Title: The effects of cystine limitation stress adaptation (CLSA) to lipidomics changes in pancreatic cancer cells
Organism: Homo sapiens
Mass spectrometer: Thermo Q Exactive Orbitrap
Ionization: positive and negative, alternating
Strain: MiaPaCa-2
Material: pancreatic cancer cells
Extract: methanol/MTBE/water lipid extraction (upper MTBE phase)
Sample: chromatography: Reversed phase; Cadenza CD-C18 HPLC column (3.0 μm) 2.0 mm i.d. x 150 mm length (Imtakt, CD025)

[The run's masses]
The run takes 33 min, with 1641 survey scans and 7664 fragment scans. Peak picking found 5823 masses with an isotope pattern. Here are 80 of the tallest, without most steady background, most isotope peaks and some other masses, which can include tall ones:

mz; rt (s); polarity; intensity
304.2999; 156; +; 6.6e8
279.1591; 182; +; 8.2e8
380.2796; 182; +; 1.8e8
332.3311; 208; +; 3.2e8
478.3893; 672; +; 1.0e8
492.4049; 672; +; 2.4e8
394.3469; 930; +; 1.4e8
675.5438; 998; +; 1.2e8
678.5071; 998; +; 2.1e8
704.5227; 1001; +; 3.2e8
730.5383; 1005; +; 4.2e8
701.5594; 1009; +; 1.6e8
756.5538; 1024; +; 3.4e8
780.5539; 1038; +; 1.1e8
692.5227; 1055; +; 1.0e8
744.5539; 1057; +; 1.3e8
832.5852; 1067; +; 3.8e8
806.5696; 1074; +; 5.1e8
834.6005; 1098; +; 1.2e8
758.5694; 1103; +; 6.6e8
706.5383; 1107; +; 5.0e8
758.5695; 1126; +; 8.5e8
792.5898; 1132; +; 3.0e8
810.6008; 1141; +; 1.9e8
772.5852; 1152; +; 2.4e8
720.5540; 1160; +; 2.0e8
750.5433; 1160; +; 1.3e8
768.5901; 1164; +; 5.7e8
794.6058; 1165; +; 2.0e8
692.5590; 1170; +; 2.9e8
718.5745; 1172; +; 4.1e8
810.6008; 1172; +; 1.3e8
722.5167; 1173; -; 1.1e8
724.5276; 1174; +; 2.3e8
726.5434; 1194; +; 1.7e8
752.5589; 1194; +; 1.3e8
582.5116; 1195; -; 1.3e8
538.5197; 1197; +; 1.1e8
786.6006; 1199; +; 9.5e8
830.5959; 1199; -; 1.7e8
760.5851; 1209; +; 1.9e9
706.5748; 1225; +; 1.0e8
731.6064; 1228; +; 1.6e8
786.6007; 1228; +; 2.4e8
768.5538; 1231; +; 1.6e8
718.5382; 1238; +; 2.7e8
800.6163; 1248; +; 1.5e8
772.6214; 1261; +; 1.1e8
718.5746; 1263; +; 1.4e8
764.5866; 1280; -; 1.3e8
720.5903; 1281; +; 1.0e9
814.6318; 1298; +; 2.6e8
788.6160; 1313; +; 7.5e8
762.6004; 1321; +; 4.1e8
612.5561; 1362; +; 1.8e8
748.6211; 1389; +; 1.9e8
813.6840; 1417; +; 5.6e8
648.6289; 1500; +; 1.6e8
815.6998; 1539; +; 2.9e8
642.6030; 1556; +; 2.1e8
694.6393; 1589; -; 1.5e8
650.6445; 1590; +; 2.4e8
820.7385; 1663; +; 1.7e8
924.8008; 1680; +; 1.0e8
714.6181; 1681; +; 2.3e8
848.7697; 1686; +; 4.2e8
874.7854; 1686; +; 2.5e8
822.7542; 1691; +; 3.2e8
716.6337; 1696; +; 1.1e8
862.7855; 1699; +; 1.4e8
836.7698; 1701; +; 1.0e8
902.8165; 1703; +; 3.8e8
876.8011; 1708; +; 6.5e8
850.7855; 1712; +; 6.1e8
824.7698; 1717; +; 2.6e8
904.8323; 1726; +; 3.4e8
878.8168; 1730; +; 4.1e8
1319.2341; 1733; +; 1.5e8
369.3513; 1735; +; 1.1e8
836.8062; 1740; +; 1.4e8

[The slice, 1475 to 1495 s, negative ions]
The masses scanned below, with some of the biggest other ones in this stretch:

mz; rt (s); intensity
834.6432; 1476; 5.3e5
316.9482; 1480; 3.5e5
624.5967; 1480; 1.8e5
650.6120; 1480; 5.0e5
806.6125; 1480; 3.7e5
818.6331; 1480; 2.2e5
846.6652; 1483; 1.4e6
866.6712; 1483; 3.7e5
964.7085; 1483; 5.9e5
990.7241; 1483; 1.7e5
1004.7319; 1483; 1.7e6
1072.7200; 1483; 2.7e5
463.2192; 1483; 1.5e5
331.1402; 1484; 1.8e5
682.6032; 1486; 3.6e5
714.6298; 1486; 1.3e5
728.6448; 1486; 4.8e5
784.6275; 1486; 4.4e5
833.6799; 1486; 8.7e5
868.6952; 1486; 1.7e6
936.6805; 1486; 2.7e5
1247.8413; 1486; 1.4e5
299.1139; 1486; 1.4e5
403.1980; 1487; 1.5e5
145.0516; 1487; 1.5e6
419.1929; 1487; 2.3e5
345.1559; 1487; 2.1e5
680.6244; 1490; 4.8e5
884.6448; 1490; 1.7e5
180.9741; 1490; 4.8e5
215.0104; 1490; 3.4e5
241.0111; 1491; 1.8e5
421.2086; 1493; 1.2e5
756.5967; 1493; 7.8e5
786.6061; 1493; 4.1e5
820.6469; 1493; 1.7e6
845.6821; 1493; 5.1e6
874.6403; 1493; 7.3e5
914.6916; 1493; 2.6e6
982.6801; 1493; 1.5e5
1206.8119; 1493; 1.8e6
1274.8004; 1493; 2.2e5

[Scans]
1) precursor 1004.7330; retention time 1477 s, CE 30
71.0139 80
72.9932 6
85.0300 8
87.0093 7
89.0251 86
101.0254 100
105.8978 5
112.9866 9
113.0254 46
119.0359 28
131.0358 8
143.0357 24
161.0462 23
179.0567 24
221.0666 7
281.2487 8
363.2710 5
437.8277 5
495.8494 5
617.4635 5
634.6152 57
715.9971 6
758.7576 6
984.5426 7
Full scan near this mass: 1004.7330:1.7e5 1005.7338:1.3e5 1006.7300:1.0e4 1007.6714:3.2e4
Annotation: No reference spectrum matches. No confident formula. Fragments with one fitting formula: 89.0251 C3H5O3-, 87.0093 C3H3O3-, 85.0300 C4H5O2-, 72.9932 C2HO3-, 71.0139 C3H3O2-. Commonly read as 89.0251 (lactate), though other structures fit.

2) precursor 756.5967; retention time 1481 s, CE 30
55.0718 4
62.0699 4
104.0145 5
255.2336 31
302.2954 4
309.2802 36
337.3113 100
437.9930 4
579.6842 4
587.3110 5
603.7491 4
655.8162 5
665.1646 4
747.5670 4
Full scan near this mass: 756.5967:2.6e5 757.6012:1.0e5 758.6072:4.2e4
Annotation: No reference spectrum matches. Tentative formulas, best first: C43H82NO9-, score 0.23.

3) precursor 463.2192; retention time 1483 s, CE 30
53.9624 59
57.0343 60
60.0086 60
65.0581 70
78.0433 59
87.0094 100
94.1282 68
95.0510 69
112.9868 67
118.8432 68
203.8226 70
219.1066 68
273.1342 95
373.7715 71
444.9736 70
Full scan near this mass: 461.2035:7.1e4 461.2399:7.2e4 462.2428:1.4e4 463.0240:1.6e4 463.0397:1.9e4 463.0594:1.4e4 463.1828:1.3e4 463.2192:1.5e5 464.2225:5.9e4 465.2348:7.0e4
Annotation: Best ion formula, uncertain: C21H35O11-. A better scan would help confirm this. Much of the strong signal is not assigned to this ion.

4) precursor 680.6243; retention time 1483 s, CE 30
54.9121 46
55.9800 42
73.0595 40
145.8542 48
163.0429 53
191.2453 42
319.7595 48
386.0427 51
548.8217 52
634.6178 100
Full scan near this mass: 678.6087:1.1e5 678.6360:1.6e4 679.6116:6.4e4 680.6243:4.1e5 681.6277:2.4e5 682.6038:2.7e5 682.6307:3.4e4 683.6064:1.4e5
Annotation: Likely inorganic or metal-containing ion.

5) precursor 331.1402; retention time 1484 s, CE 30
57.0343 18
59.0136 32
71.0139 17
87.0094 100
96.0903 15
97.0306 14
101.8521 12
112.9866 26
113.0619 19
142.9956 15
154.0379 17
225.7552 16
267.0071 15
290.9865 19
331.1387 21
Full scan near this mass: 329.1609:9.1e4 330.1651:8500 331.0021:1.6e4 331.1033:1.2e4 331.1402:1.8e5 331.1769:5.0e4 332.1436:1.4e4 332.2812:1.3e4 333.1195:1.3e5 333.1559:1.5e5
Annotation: Best ion formula, uncertain: C15H23O8-.
Peaks:
- m/z 57.0343 C3H5O-
- m/z 59.0136 C2H3O2-
- m/z 71.0139 C3H3O2-
- m/z 87.0094 C3H3O3-
- m/z 331.1387 C15H23O8- (precursor)

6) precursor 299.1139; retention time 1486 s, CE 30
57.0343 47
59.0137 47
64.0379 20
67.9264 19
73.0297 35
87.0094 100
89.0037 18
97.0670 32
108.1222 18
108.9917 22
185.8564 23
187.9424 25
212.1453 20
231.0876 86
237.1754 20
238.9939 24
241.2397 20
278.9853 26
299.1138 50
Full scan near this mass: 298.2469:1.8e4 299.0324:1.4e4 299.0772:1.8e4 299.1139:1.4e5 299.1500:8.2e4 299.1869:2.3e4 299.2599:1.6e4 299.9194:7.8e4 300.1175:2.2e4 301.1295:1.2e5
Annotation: Best ion formula, uncertain: C14H19O7-. The spectrum may be mixed.
Peaks:
- m/z 57.0343 C3H5O-
- m/z 59.0137 C2H3O2-
- m/z 73.0297 C3H5O2-
- m/z 87.0094 C3H3O3-
- m/z 231.0876 C10H15O6- loss of C4H4O
- m/z 299.1138 C14H19O7- (precursor)

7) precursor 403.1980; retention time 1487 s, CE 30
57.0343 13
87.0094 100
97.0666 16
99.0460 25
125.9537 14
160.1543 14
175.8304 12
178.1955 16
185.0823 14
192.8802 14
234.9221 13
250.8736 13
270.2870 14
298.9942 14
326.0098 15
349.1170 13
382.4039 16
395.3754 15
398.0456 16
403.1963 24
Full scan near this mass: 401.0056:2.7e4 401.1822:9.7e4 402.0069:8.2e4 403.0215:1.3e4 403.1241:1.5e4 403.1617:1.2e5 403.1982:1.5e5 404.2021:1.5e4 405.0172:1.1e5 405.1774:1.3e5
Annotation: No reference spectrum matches. Tentative formulas, best first: C19H31O9-, score 0.30. Fragments with one fitting formula: 99.0460 C5H7O2-, 97.0666 C6H9O-, 87.0094 C3H3O3-, 57.0343 C3H5O-.

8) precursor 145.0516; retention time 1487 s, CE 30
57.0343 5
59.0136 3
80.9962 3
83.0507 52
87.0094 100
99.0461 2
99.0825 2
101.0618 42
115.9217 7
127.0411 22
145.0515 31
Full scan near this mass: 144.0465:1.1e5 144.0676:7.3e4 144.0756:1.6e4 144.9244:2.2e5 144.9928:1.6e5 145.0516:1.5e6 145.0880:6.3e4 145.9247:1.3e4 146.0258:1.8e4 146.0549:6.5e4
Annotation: Best ion formula, uncertain: C6H9O4-.
Peaks:
- m/z 57.0343 C3H5O- loss of C3H4O3
- m/z 83.0507 C5H7O- loss of CH2O3
- m/z 87.0094 C3H3O3- loss of C3H6O
- m/z 101.0618 C5H9O2- loss of CO2
- m/z 127.0411 C6H7O3- loss of H2O
- m/z 145.0515 C6H9O4- (precursor)

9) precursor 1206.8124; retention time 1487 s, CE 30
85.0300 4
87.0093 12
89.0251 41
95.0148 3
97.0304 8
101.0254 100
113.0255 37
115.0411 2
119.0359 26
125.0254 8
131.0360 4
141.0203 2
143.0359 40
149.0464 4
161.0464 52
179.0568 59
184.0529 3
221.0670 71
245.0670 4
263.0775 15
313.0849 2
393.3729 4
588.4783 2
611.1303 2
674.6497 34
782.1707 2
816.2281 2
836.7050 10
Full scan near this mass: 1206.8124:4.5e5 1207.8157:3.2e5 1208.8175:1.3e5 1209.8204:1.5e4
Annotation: Likely formula C62H115NO18 ([M+HCOO]-, ion C63H116NO20-).
Peaks:
- m/z 87.0093 C3H3O3-
- m/z 89.0251 C3H5O3-
- m/z 97.0304 C5H5O2-
- m/z 101.0254 C4H5O3-
- m/z 113.0255 C5H5O3-
- m/z 119.0359 C4H7O4-
- m/z 125.0254 C6H5O3-
- m/z 131.0360 C5H7O4-
- m/z 143.0359 C6H7O4-
- m/z 161.0464 C6H9O5-
- m/z 179.0568 C6H11O6-
- m/z 221.0670 C8H13O7-
- m/z 245.0670 C10H13O7-
- m/z 263.0775 C10H15O8-
- m/z 393.3729 C26H49O2-
Candidates for C62H115NO18 [M+HCOO]-, with the chance of each:
- CCCCCCCCC=CCCCCCCCCCCCCCCCC(=O)NC(COC1OC(CO)C(OC2OC(CO)C(OC3OC(CO)C(O)C(O)C3O)C(O)C2O)C(O)C1O)C(O)C=CCCCCCCCCCCCCC: 0.10
- CCCCCCCCC=CCCCCCCCC(=O)NC(COC1OC(CO)C(OC2OC(CO)C(OC3OC(CO)C(O)C(O)C3O)C(O)C2O)C(O)C1O)C(O)C=CCCCCCCCCCCCCCCCCCCCCC: 0.07
- iGb3Cer d18:1/26:1, CCCCCCCCC=CCCCCCCCCCCCCCCCC(=O)NC(COC1OC(CO)C(OC2OC(CO)C(O)C(OC3OC(CO)C(O)C(O)C3O)C2O)C(O)C1O)C(O)C=CCCCCCCCCCCCCC: 0.06
- CCCCCCCC=CCCCCCCCC(=O)NC(COC1OC(CO)C(OC2OC(CO)C(OC3OC(CO)C(O)C(O)C3O)C(O)C2O)C(O)C1O)C(O)C=CCCCCCCCCCCCCCCCCCCCCCC: 0.05
- CCCCCCCCCC=CCCCCCCCC(=O)NC(COC1OC(CO)C(OC2OC(CO)C(OC3OC(CO)C(O)C(O)C3O)C(O)C2O)C(O)C1O)C(O)C=CCCCCCCCCCCCCCCCCCCCC: 0.05
- other: 0.67

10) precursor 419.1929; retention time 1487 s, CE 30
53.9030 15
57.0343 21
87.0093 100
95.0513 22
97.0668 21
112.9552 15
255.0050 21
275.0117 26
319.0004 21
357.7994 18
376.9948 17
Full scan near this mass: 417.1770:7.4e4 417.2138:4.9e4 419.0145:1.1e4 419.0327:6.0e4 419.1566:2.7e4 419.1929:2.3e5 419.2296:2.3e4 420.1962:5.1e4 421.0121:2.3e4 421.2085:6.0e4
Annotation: Best ion formula, uncertain: C19H31O10-.
Peaks:
- m/z 57.0343 C3H5O-
- m/z 87.0093 C3H3O3-
- m/z 95.0513 C6H7O-
- m/z 97.0668 C6H9O-

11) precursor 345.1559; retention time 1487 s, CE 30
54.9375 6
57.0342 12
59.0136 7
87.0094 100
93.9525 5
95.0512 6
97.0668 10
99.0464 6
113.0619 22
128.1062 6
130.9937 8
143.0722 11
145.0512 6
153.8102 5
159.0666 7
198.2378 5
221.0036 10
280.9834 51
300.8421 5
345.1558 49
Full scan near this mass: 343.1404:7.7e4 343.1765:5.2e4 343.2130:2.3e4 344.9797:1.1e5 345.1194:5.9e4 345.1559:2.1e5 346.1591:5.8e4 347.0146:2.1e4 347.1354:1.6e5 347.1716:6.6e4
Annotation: Best ion formula, uncertain: C16H25O8-. This spectrum alone may not be enough to confirm it.
Peaks:
- m/z 57.0342 C3H5O-
- m/z 59.0136 C2H3O2-
- m/z 87.0094 C3H3O3-
- m/z 95.0512 C6H7O-
- m/z 97.0668 C6H9O-
- m/z 143.0722 C7H11O3-
- m/z 145.0512 C6H9O4-
- m/z 159.0666 C7H11O4-
- m/z 345.1558 C16H25O8- (precursor)

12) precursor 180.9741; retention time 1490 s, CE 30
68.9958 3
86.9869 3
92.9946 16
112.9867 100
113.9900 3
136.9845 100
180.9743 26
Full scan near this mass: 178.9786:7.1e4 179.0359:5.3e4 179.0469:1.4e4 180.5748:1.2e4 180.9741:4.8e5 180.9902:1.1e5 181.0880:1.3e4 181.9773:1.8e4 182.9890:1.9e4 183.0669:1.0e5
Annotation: Likely inorganic or metal-containing ion.

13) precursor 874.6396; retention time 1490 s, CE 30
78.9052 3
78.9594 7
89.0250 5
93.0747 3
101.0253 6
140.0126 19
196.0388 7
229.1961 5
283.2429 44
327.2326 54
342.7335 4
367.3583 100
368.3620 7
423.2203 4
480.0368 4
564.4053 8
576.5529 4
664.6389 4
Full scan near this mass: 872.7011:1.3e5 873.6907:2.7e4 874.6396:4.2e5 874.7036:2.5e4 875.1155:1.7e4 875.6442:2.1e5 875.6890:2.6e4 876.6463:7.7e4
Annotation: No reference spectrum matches. No confident formula. Fragments with one fitting formula: 101.0253 C4H5O3-, 89.0250 C3H5O3-.

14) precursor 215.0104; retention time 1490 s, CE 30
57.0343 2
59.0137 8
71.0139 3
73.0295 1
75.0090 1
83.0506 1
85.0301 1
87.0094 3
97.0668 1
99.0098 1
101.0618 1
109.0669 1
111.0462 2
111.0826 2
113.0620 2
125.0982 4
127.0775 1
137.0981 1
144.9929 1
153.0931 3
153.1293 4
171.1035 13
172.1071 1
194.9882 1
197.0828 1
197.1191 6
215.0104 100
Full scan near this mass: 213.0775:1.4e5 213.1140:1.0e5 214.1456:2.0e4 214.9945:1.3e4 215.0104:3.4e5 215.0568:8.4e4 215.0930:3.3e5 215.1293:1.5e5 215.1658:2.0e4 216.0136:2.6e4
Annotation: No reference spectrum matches. No confident formula. Fragments with one fitting formula: 87.0094 C3H3O3-, 83.0506 C5H7O-, 73.0295 C3H5O2-, 71.0139 C3H3O2-, 59.0137 C2H3O2-, 57.0343 C3H5O-. The spectrum may be mixed.

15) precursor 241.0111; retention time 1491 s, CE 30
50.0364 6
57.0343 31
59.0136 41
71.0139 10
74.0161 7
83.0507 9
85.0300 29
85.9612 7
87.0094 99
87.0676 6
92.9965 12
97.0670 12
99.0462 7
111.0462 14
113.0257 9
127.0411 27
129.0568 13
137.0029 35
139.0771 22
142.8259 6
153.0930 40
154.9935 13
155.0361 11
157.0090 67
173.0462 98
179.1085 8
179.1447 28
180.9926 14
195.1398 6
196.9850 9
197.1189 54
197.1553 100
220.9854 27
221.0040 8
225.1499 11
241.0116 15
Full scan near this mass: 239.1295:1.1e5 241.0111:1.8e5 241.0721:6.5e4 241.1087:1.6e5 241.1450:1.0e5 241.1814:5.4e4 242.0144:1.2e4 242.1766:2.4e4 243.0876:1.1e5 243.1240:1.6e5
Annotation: Ion formula C6H10O8P-; adduct and structure open. Possibly formed in the source. The spectrum may be mixed.

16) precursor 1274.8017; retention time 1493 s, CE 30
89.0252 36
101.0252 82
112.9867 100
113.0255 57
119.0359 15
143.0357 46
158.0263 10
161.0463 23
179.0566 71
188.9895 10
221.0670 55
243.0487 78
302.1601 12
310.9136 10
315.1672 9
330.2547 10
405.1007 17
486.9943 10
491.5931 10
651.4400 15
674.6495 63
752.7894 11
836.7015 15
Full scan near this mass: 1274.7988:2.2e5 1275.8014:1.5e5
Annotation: Elutes with scan 9, and together they fit one molecule, C62H115NO18, as [M+HCOO]- there and [M+HCOO+HCOONa]- here. Going by this scan only: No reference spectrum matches. No confident formula. Fragments with one fitting formula: 101.0252 C4H5O3-, 89.0252 C3H5O3-. Commonly read as 89.0252 (lactate), though other structures fit.

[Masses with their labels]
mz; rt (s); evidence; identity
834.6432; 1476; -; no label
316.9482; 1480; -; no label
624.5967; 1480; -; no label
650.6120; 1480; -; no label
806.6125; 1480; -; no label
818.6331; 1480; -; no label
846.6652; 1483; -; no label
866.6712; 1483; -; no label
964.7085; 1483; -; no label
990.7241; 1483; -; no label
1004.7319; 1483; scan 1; no label
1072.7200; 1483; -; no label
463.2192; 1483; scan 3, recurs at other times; tentatively C21H35O11- (the spectrum may be mixed) (perhaps background, or a peak's tail)
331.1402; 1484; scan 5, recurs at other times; tentatively C15H23O8- (perhaps background, or a peak's tail)
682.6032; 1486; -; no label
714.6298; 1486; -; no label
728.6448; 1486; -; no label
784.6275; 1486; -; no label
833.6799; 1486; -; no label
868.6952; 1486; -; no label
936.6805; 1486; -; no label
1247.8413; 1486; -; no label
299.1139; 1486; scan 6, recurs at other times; tentatively C14H19O7- (the spectrum may be mixed) (perhaps background, or a peak's tail)
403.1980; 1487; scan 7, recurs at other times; no label (perhaps background, or a peak's tail)
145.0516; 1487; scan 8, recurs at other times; tentatively C6H9O4- (perhaps background, or a peak's tail)
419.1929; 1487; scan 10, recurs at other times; tentatively C19H31O10- (perhaps background, or a peak's tail)
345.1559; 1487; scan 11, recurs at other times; tentatively C16H25O8- (perhaps background, or a peak's tail)
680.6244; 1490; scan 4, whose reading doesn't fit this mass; no label
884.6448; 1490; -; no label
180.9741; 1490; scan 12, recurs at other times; probably an inorganic or metal-containing ion (perhaps background, or a peak's tail)
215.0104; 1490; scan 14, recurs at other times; no label (perhaps background, or a peak's tail)
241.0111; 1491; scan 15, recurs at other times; probably C6H10O8P- (the spectrum may be mixed) (perhaps background, or a peak's tail)
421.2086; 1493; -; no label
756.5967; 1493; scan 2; no label
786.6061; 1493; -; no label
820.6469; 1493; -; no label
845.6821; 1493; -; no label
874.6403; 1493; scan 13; no label
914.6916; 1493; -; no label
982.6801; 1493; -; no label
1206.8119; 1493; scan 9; probably C62H115NO18 [M+HCOO]-
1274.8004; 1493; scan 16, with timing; probably [M+HCOO+HCOONa]- of the molecule that gives 1206.8119 (C62H115NO18)

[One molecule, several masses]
- At 1493 s, 2 masses probably come from one molecule, C62H115NO18: 1206.8119 [M+HCOO]- and 1274.8004 [M+HCOO+HCOONa]-.